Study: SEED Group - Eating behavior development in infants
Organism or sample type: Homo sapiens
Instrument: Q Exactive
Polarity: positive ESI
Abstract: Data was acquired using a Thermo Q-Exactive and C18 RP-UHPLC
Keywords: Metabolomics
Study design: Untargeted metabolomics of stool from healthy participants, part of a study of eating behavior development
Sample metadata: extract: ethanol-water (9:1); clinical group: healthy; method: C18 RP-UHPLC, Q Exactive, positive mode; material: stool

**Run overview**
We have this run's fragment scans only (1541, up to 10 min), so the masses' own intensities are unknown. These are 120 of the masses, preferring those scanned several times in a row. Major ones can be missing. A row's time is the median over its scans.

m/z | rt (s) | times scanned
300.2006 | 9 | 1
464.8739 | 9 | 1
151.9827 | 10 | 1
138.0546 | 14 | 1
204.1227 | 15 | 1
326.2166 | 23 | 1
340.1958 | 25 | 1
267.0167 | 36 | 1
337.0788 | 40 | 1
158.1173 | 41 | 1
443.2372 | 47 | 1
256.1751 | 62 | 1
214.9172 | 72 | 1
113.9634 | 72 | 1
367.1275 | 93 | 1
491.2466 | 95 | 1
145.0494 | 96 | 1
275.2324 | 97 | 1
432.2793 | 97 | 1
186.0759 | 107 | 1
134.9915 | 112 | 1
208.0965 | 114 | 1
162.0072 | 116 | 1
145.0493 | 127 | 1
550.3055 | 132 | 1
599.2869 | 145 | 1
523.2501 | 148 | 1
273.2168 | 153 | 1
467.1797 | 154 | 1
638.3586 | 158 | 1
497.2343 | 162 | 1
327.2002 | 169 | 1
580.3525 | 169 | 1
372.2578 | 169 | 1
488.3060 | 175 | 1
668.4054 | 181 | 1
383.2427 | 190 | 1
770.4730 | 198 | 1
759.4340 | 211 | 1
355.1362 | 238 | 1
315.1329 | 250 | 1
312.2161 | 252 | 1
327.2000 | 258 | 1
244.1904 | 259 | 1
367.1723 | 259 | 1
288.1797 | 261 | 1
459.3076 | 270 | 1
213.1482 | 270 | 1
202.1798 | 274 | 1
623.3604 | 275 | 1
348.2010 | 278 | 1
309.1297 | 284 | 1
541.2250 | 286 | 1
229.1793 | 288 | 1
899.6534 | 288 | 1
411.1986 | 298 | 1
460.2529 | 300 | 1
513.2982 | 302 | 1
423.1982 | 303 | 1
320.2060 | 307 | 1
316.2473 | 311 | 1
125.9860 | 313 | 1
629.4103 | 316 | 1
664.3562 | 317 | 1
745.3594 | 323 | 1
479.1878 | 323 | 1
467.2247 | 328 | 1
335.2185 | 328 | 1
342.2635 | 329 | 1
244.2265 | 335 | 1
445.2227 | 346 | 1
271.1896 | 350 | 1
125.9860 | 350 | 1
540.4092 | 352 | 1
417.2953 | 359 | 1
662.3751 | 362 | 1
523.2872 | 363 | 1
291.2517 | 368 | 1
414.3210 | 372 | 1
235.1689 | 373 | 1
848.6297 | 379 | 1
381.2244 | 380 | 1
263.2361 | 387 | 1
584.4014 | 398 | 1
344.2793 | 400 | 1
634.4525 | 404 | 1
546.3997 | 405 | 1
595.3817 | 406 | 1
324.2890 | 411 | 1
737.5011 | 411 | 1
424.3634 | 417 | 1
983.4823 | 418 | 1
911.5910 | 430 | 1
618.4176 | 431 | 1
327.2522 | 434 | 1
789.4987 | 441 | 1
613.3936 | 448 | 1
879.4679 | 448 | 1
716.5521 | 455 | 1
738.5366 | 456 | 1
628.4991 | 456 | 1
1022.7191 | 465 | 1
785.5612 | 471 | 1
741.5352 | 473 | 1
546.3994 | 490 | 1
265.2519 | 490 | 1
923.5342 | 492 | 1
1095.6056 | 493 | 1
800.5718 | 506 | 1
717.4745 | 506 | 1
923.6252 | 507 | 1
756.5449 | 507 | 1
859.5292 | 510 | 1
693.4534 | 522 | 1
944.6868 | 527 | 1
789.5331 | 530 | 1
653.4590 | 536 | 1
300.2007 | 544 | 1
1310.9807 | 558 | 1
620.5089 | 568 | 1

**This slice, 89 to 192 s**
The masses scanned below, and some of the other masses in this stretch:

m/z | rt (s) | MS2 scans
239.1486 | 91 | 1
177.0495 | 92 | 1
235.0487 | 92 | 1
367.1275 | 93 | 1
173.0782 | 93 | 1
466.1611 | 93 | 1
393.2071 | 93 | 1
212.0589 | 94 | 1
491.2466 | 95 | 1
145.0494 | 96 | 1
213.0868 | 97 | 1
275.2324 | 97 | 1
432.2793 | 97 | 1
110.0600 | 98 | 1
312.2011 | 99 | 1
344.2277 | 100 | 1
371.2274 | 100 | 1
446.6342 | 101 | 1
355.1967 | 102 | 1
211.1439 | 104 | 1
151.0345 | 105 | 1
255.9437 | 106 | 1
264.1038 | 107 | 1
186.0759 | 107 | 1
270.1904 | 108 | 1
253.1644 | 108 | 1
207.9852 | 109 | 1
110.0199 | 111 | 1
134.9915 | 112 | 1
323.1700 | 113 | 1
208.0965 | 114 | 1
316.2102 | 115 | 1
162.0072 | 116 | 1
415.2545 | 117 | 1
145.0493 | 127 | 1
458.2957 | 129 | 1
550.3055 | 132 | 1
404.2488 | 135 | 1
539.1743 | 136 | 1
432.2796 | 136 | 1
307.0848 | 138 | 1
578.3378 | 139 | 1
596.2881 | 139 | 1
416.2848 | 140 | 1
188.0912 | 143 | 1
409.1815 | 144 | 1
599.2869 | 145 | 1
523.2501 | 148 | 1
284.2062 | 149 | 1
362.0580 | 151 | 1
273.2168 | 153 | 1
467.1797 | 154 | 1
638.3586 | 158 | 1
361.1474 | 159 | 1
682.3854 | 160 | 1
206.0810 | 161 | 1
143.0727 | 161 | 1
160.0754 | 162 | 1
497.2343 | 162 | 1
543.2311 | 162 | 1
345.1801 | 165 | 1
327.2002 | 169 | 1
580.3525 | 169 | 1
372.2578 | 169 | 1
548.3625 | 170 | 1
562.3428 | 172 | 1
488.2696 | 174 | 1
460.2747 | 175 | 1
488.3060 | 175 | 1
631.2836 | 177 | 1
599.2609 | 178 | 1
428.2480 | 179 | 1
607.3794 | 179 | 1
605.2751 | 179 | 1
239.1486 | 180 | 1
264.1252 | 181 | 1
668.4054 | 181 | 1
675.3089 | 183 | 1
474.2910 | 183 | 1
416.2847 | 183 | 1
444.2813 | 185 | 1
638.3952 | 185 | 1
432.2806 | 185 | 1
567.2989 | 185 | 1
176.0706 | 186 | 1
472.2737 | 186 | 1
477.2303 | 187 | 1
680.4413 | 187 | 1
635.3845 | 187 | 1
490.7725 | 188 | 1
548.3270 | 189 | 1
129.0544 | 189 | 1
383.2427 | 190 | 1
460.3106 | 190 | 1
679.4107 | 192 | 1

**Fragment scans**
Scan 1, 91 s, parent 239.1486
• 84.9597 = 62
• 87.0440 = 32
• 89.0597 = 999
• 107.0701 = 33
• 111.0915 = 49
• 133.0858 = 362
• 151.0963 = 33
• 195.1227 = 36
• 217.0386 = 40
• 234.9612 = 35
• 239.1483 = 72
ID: [M+H]+ of C10H22O6, probably pentaethylene glycol, OCCOCCOCCOCCOCCO. Class: Organooxygen compounds.
Assigned peaks:
- 239.1483 precursor
- 89.0597 C4H9O2+
Candidates for C10H22O6 [M+H]+, with the chance of each:
- pentaethylene glycol, OCCOCCOCCOCCOCCO, p=0.85
- none of these, p=0.15

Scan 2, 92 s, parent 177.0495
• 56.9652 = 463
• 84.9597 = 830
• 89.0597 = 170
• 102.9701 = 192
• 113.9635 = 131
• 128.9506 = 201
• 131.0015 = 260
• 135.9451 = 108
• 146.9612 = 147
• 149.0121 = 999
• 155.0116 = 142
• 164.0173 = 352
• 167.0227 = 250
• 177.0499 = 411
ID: No formula scored well. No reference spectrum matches.

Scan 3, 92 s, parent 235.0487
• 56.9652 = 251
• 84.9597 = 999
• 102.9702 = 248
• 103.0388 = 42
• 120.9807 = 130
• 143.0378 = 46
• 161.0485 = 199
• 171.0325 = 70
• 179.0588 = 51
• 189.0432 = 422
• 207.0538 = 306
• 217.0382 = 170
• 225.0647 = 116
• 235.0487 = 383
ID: Probably not a sample metabolite as such: calcium adduct ion, CaC7H15O6+.

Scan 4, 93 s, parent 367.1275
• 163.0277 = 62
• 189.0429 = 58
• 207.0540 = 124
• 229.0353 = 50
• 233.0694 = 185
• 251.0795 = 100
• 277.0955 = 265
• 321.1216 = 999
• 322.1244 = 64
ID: Mass differences fit CH2O2 to 321.1216. Ranked ion formulas (unconfirmed): C12H23N4O7S+ 0.23. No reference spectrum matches.

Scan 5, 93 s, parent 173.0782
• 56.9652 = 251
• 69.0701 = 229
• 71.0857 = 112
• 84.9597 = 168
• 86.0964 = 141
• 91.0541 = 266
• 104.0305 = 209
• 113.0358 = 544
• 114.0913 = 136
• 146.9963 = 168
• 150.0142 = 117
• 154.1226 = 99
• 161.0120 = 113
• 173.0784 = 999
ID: Fragments with one fitting formula: 71.0857 C5H11+. No formula scored well. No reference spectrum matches.

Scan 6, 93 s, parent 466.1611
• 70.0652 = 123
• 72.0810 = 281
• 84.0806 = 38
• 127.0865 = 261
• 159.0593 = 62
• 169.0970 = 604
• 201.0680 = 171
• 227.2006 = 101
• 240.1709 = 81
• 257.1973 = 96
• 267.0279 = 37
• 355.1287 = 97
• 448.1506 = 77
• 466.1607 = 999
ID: Mass differences fit H2O to 448.1506. Fragments with one fitting formula: 127.0865 C6H11N2O+, 84.0806 C5H10N+, 72.0810 C4H10N+, 70.0652 C4H8N+. Ranked ion formulas (unconfirmed): C19H29N3NaO7S+ 0.16. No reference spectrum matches.

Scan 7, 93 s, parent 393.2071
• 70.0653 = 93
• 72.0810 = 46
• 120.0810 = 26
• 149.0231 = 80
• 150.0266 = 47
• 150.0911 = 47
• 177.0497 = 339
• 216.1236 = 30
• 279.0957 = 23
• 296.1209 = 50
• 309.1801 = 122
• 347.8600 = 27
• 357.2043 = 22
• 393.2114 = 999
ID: Fragments with one fitting formula: 120.0810 C8H10N+, 72.0810 C4H10N+, 70.0653 C4H8N+. No formula scored well. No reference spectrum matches.

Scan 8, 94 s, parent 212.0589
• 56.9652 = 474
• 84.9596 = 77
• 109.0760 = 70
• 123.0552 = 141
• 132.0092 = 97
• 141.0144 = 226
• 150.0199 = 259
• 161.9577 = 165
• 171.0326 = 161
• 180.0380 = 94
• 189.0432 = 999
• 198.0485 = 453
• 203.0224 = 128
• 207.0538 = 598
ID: Fragments with one fitting formula: 123.0552 C6H7N2O+, 109.0760 C6H9N2+. No formula scored well. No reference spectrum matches.

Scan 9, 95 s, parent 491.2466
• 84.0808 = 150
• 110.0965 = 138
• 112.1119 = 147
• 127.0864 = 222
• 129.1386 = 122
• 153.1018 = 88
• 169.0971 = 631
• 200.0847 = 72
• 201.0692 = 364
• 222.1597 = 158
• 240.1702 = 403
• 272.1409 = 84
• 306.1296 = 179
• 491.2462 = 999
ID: Best ion formula, uncertain: C22H36N4NaO7+. Another ion of the same compound would help confirm this.
Assigned peaks:
- 491.2462 precursor
- 272.1409 C17H20O3+•
- 240.1702 C12H22N3O2+
- 222.1597 C12H20N3O+
- 201.0692 C16H9+
- 169.0971 C8H13N2O2+
- 153.1018 C8H13N2O+
- 129.1386 C7H17N2+
- 127.0864 C6H11N2O+
- 112.1119 C7H14N+
- 110.0965 C7H12N+
- 84.0808 C5H10N+

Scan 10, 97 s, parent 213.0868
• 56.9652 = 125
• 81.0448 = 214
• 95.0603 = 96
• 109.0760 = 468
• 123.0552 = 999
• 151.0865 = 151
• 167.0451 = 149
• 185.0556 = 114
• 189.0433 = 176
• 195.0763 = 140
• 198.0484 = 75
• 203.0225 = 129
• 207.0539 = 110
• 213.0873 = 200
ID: Ion C9H13N2O4+, likely [M+H]+ of C9H12N2O4; structure open.
Assigned peaks:
- 213.0873 precursor
- 195.0763 C9H11N2O3+ loss of H2O
- 185.0556 C7H9N2O4+ loss of C2H4
- 167.0451 C7H7N2O3+ loss of C2H6O
- 151.0865 C8H11N2O+ loss of CH2O3
- 123.0552 C6H7N2O+ loss of C3H6O3
- 109.0760 C6H9N2+
- 95.0603 C5H7N2+
- 81.0448 C4H5N2+

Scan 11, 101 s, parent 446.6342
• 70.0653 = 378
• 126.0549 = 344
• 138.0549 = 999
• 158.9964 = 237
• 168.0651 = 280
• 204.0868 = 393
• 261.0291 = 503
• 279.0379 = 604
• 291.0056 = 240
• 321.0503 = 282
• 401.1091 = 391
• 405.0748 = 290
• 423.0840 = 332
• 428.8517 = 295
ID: Fragments with one fitting formula: 138.0549 C7H8NO2+, 126.0549 C6H8NO2+, 70.0653 C4H8N+. No formula scored well. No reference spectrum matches.

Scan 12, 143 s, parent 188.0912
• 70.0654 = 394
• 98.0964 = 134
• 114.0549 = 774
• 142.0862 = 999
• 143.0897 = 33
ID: Ion C8H14NO4+, likely [M+H]+ of C8H13NO4; structure open.
Assigned peaks:
- 142.0862 C7H12NO2+ loss of CH2O2
- 114.0549 C5H8NO2+ loss of C3H6O2
- 98.0964 C6H12N+ loss of C2H2O4
- 70.0654 C4H8N+

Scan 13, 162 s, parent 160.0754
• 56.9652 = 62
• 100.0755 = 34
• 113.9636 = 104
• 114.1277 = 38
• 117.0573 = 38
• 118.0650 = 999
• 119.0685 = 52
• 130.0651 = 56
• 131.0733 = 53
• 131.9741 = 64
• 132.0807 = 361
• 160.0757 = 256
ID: Composition C10H10NO+; not identified further. Class: Indoles and derivatives. May be an in-source fragment.
Assigned peaks:
- 160.0757 precursor
- 132.0807 C9H10N+ loss of CO
- 130.0651 C9H8N+ loss of CH2O
- 118.0650 C8H8N+ loss of C2H2O

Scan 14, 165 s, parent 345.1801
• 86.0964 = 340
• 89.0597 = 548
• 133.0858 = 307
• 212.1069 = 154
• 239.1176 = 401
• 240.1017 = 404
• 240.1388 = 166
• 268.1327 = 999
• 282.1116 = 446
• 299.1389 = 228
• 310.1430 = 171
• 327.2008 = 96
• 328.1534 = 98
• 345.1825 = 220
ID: Composition C19H25N2O4+; not identified further.
Assigned peaks:
- 345.1825 precursor
- 328.1534 C19H22NO4+ loss of NH3
- 310.1430 C19H20NO3+ loss of H2O + NH3
- 299.1389 C17H19N2O3+ loss of C2H6O
- 282.1116 C17H16NO3+
- 268.1327 C17H18NO2+ loss of C2H7NO2
- 240.1388 C16H18NO+
- 240.1017 C15H14NO2+
- 239.1176 C15H15N2O+
- 212.1069 C14H14NO+
- 86.0964 C5H12N+

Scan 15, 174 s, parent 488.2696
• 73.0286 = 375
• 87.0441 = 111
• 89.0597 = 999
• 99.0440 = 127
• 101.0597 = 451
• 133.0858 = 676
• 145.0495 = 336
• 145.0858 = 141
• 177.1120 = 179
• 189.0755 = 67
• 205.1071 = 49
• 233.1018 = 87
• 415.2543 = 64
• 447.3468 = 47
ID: Ion C20H42NO12+, likely [M+NH4]+ of C20H38O12; structure open.
Assigned peaks:
- 415.2543 C18H39O10+ loss of C2H3NO2
- 233.1018 C10H17O6+
- 205.1071 C9H17O5+
- 189.0755 C8H13O5+
- 177.1120 C8H17O4+
- 145.0858 C7H13O3+
- 145.0495 C6H9O4+
- 101.0597 C5H9O2+
- 99.0440 C5H7O2+
- 89.0597 C4H9O2+
- 87.0441 C4H7O2+
- 73.0286 C3H5O2+
Candidates for C20H38O12 [M+NH4]+, with the chance of each:
- O=C(O)CCC(=O)OCCOCCOCCOCCOCCOCCOCCOCCO (in silico), p=0.19
- none of these, p=0.81

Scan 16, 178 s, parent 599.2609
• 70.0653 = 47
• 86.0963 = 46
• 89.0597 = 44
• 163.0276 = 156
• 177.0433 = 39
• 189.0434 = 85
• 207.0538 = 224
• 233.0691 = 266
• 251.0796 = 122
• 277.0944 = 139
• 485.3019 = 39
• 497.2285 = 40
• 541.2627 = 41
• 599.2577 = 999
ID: Fragments with one fitting formula: 89.0597 C4H9O2+, 86.0963 C5H12N+, 70.0653 C4H8N+. No formula scored well. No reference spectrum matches.

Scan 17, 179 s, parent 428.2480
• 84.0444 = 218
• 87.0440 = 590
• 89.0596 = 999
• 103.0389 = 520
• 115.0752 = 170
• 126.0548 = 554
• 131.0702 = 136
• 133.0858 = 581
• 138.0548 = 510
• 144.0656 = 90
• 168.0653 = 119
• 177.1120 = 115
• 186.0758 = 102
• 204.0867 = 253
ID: Best ion formula, uncertain: C18H38NO10+. A better scan would help confirm this.
Assigned peaks:
- 204.0867 C8H14NO5+
- 186.0758 C8H12NO4+
- 177.1120 C8H17O4+
- 168.0653 C8H10NO3+
- 131.0702 C6H11O3+
- 115.0752 C6H11O2+
- 103.0389 C4H7O3+
- 89.0596 C4H9O2+
- 87.0440 C4H7O2+

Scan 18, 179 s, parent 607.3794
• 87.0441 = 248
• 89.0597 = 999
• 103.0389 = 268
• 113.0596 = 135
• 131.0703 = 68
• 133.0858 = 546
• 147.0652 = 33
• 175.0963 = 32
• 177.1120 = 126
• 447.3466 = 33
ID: Fragments with one fitting formula: 131.0703 C6H11O3+, 113.0596 C6H9O2+, 103.0389 C4H7O3+, 89.0597 C4H9O2+, 87.0441 C4H7O2+. Ranked ion formulas (unconfirmed): C32H56NaO9+ 0.13. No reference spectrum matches.

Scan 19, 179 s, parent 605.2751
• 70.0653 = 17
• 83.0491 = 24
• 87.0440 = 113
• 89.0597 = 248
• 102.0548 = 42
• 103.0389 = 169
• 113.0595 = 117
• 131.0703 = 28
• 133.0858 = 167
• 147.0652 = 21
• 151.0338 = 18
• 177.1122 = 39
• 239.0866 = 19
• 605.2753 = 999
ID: Ranked ion formulas (unconfirmed): C23H45N2O16+ 0.68. Under C23H45N2O16+: assigned ions: 239.0866 C7H15N2O7+, 177.1122 C8H17O4+, 147.0652 C6H11O4+, 131.0703 C6H11O3+, 113.0595 C6H9O2+, 103.0389 C4H7O3+, 102.0548 C4H8NO2+, 89.0597 C4H9O2+, 87.0440 C4H7O2+, 83.0491 C5H7O+, 70.0653 C4H8N+. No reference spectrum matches.

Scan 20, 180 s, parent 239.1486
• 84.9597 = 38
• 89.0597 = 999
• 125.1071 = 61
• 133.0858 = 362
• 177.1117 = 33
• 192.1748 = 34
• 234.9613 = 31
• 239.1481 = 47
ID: [M+H]+ of C10H22O6, probably pentaethylene glycol, OCCOCCOCCOCCOCCO. Class: Organooxygen compounds.
Assigned peaks:
- 239.1481 precursor
- 89.0597 C4H9O2+
Candidates for C10H22O6 [M+H]+, with the chance of each:
- pentaethylene glycol, OCCOCCOCCOCCOCCO, p=0.84
- none of these, p=0.16

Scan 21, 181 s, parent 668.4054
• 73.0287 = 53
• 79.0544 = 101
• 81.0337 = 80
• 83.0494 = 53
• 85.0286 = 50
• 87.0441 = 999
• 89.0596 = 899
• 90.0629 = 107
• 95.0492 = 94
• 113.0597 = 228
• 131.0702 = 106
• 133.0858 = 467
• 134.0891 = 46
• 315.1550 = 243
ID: Best ion formula, uncertain: C28H62NO16+. Another ion of the same compound would help confirm this.
Assigned peaks:
- 131.0702 C6H11O3+
- 113.0597 C6H9O2+
- 95.0492 C6H7O+
- 89.0596 C4H9O2+
- 87.0441 C4H7O2+
- 85.0286 C4H5O2+
- 83.0494 C5H7O+
- 81.0337 C5H5O+
- 79.0544 C6H7+
- 73.0287 C3H5O2+

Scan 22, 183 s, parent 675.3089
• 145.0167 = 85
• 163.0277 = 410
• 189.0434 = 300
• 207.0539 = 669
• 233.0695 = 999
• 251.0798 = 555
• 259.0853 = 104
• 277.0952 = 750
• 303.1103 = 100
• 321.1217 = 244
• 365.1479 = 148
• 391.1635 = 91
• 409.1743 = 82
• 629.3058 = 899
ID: Mass differences fit CH2O2 to 629.3058. No formula scored well. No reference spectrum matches.

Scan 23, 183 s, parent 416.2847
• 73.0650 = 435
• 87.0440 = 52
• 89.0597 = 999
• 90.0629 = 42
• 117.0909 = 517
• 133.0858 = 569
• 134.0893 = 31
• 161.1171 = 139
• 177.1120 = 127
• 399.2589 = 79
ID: [M+NH4]+ of C18H38O9, probably 3,6,9,12,15,18,21,24-octaoxahexacosan-1-ol, CCOCCOCCOCCOCCOCCOCCOCCOCCO. Class: Organooxygen compounds.
Assigned peaks:
- 399.2589 C18H39O9+ loss of NH3
- 177.1120 C8H17O4+
- 161.1171 C8H17O3+
- 117.0909 C6H13O2+
- 89.0597 C4H9O2+
- 87.0440 C4H7O2+
- 73.0650 C4H9O+
Candidates for C18H38O9 [M+NH4]+, with the chance of each:
- 3,6,9,12,15,18,21,24-octaoxahexacosan-1-ol, CCOCCOCCOCCOCCOCCOCCOCCOCCO, p=0.74
- none of these, p=0.26

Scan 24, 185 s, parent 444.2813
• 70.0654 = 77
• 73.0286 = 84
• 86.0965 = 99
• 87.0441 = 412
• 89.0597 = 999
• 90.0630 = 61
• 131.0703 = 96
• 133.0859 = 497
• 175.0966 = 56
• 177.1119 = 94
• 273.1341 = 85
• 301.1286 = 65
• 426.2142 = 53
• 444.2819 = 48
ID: Ion C19H42NO10+, likely [M+NH4]+ of C19H38O10; structure open.
Assigned peaks:
- 444.2819 precursor
- 177.1119 C8H17O4+
- 175.0966 C8H15O4+
- 131.0703 C6H11O3+
- 89.0597 C4H9O2+
- 87.0441 C4H7O2+
- 73.0286 C3H5O2+
Candidates for C19H38O10 [M+NH4]+, with the chance of each:
- COCCOCCOCCOCCOCCOCCOCCOCCC(=O)OC, p=0.14
- OCCOCCOCCOCCOCCOCCOCCOCCOCC1CO1, p=0.05
- none of these, p=0.81

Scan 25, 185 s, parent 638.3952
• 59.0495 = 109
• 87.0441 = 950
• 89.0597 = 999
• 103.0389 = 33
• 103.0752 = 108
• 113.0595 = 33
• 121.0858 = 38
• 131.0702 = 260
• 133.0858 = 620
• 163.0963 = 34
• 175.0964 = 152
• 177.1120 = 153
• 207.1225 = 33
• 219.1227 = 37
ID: Ion C27H60NO15+, likely [M+NH4]+ of C27H56O15; structure open.
Assigned peaks:
- 177.1120 C8H17O4+
- 175.0964 C8H15O4+
- 131.0702 C6H11O3+
- 103.0752 C5H11O2+
- 89.0597 C4H9O2+
- 87.0441 C4H7O2+
- 59.0495 C3H7O+

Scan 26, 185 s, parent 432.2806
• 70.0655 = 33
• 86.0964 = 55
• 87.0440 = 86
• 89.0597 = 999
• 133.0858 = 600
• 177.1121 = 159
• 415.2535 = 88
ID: [M+NH4]+ of C18H38O10, probably Nonaethylene glycol, OCCOCCOCCOCCOCCOCCOCCOCCOCCO. Class: Organooxygen compounds.
Assigned peaks:
- 415.2535 C18H39O10+ loss of NH3
- 177.1121 C8H17O4+
- 89.0597 C4H9O2+
- 87.0440 C4H7O2+
Candidates for C18H38O10 [M+NH4]+, with the chance of each:
- Nonaethylene glycol, OCCOCCOCCOCCOCCOCCOCCOCCOCCO, p=0.87
- none of these, p=0.13

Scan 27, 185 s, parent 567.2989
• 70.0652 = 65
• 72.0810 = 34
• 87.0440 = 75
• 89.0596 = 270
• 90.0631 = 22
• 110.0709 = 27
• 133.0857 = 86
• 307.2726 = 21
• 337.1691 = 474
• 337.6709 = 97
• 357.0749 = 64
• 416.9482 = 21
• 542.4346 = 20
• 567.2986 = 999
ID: Fragments with one fitting formula: 110.0709 C5H8N3+, 89.0596 C4H9O2+, 87.0440 C4H7O2+, 72.0810 C4H10N+, 70.0652 C4H8N+. No formula scored well. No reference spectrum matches.

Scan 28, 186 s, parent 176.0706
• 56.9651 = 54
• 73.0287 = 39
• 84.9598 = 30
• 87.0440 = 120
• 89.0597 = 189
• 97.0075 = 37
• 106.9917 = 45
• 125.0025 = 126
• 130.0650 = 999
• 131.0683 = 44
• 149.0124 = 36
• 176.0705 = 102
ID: Ion C10H10NO2+, likely [M+H]+ of C10H9NO2; structure open.
Assigned peaks:
- 176.0705 precursor
- 130.0650 C9H8N+ loss of CH2O2
- 87.0440 C4H7O2+ loss of C6H3N

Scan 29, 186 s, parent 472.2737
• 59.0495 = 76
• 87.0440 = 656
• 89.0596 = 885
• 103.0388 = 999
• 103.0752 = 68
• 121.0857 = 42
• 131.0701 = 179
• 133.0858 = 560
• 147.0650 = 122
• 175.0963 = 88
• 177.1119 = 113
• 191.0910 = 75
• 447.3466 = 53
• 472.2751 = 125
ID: Ion C20H42NO11+, likely [M+NH4]+ of C20H38O11; structure open.
Assigned peaks:
- 472.2751 precursor
- 191.0910 C8H15O5+
- 177.1119 C8H17O4+
- 175.0963 C8H15O4+
- 147.0650 C6H11O4+
- 131.0701 C6H11O3+
- 121.0857 C5H13O3+
- 103.0752 C5H11O2+
- 103.0388 C4H7O3+
- 89.0596 C4H9O2+
- 87.0440 C4H7O2+
- 59.0495 C3H7O+
Candidates for C20H38O11 [M+NH4]+, with the chance of each:
- O=C1COCCOCCOCCOCCOCCOCCOCCOCCOCCO1 (in silico), p=0.15
- C=COCCOCCOCCOCCOCCOCCOCCOCCOCC(=O)O, p=0.03
- none of these, p=0.82

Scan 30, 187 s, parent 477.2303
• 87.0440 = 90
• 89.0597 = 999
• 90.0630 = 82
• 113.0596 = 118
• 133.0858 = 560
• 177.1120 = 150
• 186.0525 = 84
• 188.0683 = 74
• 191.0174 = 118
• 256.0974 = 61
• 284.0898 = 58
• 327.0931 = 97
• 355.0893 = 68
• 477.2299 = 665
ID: Elutes with scan 29, and together they fit one molecule, C20H38O11, as [M+NH4]+ there and [M+Na]+ here. The ion is then C20H38NaO11+.
Assigned peaks:
- 477.2299 precursor
- 327.0931 C11H19O11+
- 177.1120 C8H17O4+
- 113.0596 C6H9O2+
- 89.0597 C4H9O2+
- 87.0440 C4H7O2+

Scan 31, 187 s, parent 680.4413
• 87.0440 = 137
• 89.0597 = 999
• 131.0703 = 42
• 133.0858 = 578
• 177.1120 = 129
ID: Ion C30H66NO15+, likely [M+NH4]+ of C30H62O15; structure open. Class: Organooxygen compounds.
Assigned peaks:
- 177.1120 C8H17O4+
- 131.0703 C6H11O3+
- 89.0597 C4H9O2+
- 87.0440 C4H7O2+
Candidates for C30H62O15 [M+NH4]+, with the chance of each:
- CCOCCOCCOCCOCCOCCOCCOCCOCCOCCOCCOCCOCCOCCOCCO, p=0.43
- OCCOCCOCCOCCOCCOCCOCCCCOCCOCCOCCOCCOCCOCCOCCO, p=0.17
- none of these, p=0.40

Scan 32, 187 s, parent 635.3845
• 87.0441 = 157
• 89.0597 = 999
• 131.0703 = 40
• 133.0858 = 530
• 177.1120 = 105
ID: [M+H]+ of C28H58O15, probably HO-PEG14-OH, OCCOCCOCCOCCOCCOCCOCCOCCOCCOCCOCCOCCOCCOCCO. Class: Organooxygen compounds.
Assigned peaks:
- 177.1120 C8H17O4+
- 89.0597 C4H9O2+
- 87.0441 C4H7O2+
Candidates for C28H58O15 [M+H]+, with the chance of each:
- HO-PEG14-OH, OCCOCCOCCOCCOCCOCCOCCOCCOCCOCCOCCOCCOCCOCCO, p=0.83
- none of these, p=0.17

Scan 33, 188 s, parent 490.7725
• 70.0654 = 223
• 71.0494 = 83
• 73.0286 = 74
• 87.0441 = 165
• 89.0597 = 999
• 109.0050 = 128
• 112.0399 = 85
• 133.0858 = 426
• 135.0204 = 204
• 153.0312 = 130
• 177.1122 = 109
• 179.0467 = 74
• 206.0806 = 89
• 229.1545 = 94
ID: Fragments with one fitting formula: 112.0399 C5H6NO2+, 89.0597 C4H9O2+, 87.0441 C4H7O2+, 73.0286 C3H5O2+, 71.0494 C4H7O+, 70.0654 C4H8N+. No formula scored well. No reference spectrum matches.

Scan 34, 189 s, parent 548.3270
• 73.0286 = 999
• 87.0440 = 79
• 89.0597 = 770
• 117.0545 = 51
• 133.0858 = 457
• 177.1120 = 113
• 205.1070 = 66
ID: Ion C23H50NO13+, likely [M+NH4]+ of C23H46O13; structure open. Class: Carboxylic acids and derivatives.
Assigned peaks:
- 205.1070 C9H17O5+
- 177.1120 C8H17O4+
- 117.0545 C5H9O3+
- 89.0597 C4H9O2+
- 87.0440 C4H7O2+
- 73.0286 C3H5O2+
Candidates for C23H46O13 [M+NH4]+, with the chance of each:
- O=COCCOCCOCCOCCOCCOCCOCCOCCOCCOCCOCCO (in silico), p=0.20
- none of these, p=0.80

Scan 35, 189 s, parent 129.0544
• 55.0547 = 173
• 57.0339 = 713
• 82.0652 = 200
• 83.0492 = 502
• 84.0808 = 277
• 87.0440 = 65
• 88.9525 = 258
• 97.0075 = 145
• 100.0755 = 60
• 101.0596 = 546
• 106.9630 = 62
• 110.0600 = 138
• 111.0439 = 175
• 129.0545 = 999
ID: Mass differences fit H2O to 111.0439, CO to 101.0596, CH2O2 to 83.0492, C2H2O3 to 55.0547. Fragments with one fitting formula: 111.0439 C6H7O2+, 101.0596 C5H9O2+, 87.0440 C4H7O2+, 83.0492 C5H7O+, 57.0339 C3H5O+, 55.0547 C4H7+. No formula scored well. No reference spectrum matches.

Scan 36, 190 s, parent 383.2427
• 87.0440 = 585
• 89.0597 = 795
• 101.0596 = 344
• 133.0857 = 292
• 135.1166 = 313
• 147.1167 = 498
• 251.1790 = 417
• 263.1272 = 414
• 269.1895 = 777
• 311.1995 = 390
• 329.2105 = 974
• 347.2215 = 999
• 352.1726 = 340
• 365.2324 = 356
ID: Ion C21H35O6+, likely [M+H]+ of C21H34O6; structure open.
Assigned peaks:
- 365.2324 C21H33O5+ loss of H2O
- 347.2215 C21H31O4+ loss of 2 H2O
- 329.2105 C21H29O3+ loss of 3 H2O
- 311.1995 C21H27O2+
- 269.1895 C19H25O+
- 251.1790 C19H23+
- 147.1167 C11H15+
- 135.1166 C10H15+
- 101.0596 C5H9O2+
- 87.0440 C4H7O2+

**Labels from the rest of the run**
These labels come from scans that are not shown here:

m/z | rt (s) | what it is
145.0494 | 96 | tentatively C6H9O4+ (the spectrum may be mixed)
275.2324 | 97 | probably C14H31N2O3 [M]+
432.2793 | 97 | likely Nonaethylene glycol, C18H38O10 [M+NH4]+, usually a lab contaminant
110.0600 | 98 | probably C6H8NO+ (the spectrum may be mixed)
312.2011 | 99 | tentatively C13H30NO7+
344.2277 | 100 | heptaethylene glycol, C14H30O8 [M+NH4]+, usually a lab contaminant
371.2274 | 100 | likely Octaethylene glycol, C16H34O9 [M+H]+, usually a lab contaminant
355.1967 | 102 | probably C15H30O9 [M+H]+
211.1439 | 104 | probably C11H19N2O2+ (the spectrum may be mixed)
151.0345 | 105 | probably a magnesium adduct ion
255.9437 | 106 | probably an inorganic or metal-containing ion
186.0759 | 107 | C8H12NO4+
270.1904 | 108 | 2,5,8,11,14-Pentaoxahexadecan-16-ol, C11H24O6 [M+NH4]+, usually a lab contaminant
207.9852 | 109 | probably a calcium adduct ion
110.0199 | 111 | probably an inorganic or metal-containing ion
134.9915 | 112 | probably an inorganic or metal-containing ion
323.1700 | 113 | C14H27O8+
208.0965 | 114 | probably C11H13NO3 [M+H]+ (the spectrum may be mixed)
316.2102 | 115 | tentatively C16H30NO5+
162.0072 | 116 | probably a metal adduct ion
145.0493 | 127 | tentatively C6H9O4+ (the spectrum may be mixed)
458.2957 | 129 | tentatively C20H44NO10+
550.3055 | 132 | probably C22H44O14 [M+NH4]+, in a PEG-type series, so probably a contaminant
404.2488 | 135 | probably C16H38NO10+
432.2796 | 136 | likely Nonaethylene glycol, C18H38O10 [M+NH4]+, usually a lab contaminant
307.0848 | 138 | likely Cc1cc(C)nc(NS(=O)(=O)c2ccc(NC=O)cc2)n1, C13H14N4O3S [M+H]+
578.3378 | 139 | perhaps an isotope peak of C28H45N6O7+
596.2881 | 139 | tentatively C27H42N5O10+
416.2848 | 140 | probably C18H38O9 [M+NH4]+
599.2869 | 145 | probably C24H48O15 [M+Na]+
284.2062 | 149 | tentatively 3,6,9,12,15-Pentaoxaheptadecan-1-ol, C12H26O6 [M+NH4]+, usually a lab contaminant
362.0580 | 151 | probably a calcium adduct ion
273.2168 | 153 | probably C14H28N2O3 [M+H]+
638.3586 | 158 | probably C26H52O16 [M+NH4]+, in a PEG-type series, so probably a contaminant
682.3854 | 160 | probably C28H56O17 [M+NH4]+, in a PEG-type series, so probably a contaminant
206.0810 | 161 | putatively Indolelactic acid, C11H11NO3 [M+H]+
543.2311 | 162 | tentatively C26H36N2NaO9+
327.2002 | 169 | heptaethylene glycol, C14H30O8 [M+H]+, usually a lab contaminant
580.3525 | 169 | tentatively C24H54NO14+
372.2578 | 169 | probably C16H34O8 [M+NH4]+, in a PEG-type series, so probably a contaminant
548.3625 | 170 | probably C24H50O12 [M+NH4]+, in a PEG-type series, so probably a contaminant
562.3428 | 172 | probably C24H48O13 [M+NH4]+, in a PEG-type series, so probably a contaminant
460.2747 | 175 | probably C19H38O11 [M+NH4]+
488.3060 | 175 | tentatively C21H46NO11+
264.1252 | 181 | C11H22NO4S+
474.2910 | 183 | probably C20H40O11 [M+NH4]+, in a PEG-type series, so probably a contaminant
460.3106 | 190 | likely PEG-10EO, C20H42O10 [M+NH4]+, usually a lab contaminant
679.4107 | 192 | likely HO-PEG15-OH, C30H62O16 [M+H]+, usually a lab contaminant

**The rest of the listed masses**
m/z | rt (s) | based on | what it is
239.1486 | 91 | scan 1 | likely pentaethylene glycol, C10H22O6 [M+H]+, usually a lab contaminant
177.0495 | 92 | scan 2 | no label
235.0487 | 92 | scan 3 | probably a calcium adduct ion
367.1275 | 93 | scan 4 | no label
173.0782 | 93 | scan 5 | no label
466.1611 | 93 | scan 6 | no label
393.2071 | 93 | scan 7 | no label
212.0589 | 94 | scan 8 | no label
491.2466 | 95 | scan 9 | tentatively C22H36N4NaO7+
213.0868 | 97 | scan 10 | probably C9H12N2O4 [M+H]+
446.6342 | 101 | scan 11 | no label
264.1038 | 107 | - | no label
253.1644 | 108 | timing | probably [M+H]+ of the molecule that gives 270.1904 (2,5,8,11,14-Pentaoxahexadecan-16-ol), usually a lab contaminant
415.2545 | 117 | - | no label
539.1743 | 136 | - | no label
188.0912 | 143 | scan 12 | probably C8H13NO4 [M+H]+
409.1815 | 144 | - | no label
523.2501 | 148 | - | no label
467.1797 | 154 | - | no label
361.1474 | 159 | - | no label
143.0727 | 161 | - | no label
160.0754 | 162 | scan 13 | C10H10NO+
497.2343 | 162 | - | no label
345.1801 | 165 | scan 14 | C19H25N2O4+
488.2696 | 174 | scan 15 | probably C20H38O12 [M+NH4]+
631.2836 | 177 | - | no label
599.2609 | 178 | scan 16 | no label
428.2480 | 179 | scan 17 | tentatively C18H38NO10+
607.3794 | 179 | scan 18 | no label
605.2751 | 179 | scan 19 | no label
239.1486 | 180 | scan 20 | likely pentaethylene glycol, C10H22O6 [M+H]+, usually a lab contaminant
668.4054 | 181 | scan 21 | tentatively C28H62NO16+
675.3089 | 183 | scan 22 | no label
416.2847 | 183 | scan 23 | likely 3,6,9,12,15,18,21,24-octaoxahexacosan-1-ol, C18H38O9 [M+NH4]+, usually a lab contaminant
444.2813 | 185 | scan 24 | probably C19H38O10 [M+NH4]+
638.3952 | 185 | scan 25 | probably C27H56O15 [M+NH4]+, in a PEG-type series, so probably a contaminant
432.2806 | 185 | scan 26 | likely Nonaethylene glycol, C18H38O10 [M+NH4]+, usually a lab contaminant
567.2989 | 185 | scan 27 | no label
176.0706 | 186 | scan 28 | probably C10H9NO2 [M+H]+
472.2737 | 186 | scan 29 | probably C20H38O11 [M+NH4]+
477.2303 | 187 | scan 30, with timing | probably [M+Na]+ of the molecule that gives 472.2737 (C20H38O11)
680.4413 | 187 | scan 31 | probably C30H62O15 [M+NH4]+, in a PEG-type series, so probably a contaminant
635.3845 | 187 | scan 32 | likely HO-PEG14-OH, C28H58O15 [M+H]+, usually a lab contaminant
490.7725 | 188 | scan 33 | no label
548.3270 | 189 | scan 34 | probably C23H46O13 [M+NH4]+
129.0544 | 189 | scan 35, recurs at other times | no label (perhaps background, or a peak's tail)
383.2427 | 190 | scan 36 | probably C21H34O6 [M+H]+

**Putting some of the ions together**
- At 108 s, 2 masses probably come from one molecule, 2,5,8,11,14-Pentaoxahexadecan-16-ol (C11H24O6), usually a lab contaminant: 270.1904 [M+NH4]+ and 253.1644 [M+H]+.
- At 186 s, 2 masses probably come from one molecule, C20H38O11: 472.2737 [M+NH4]+ and 477.2303 [M+Na]+.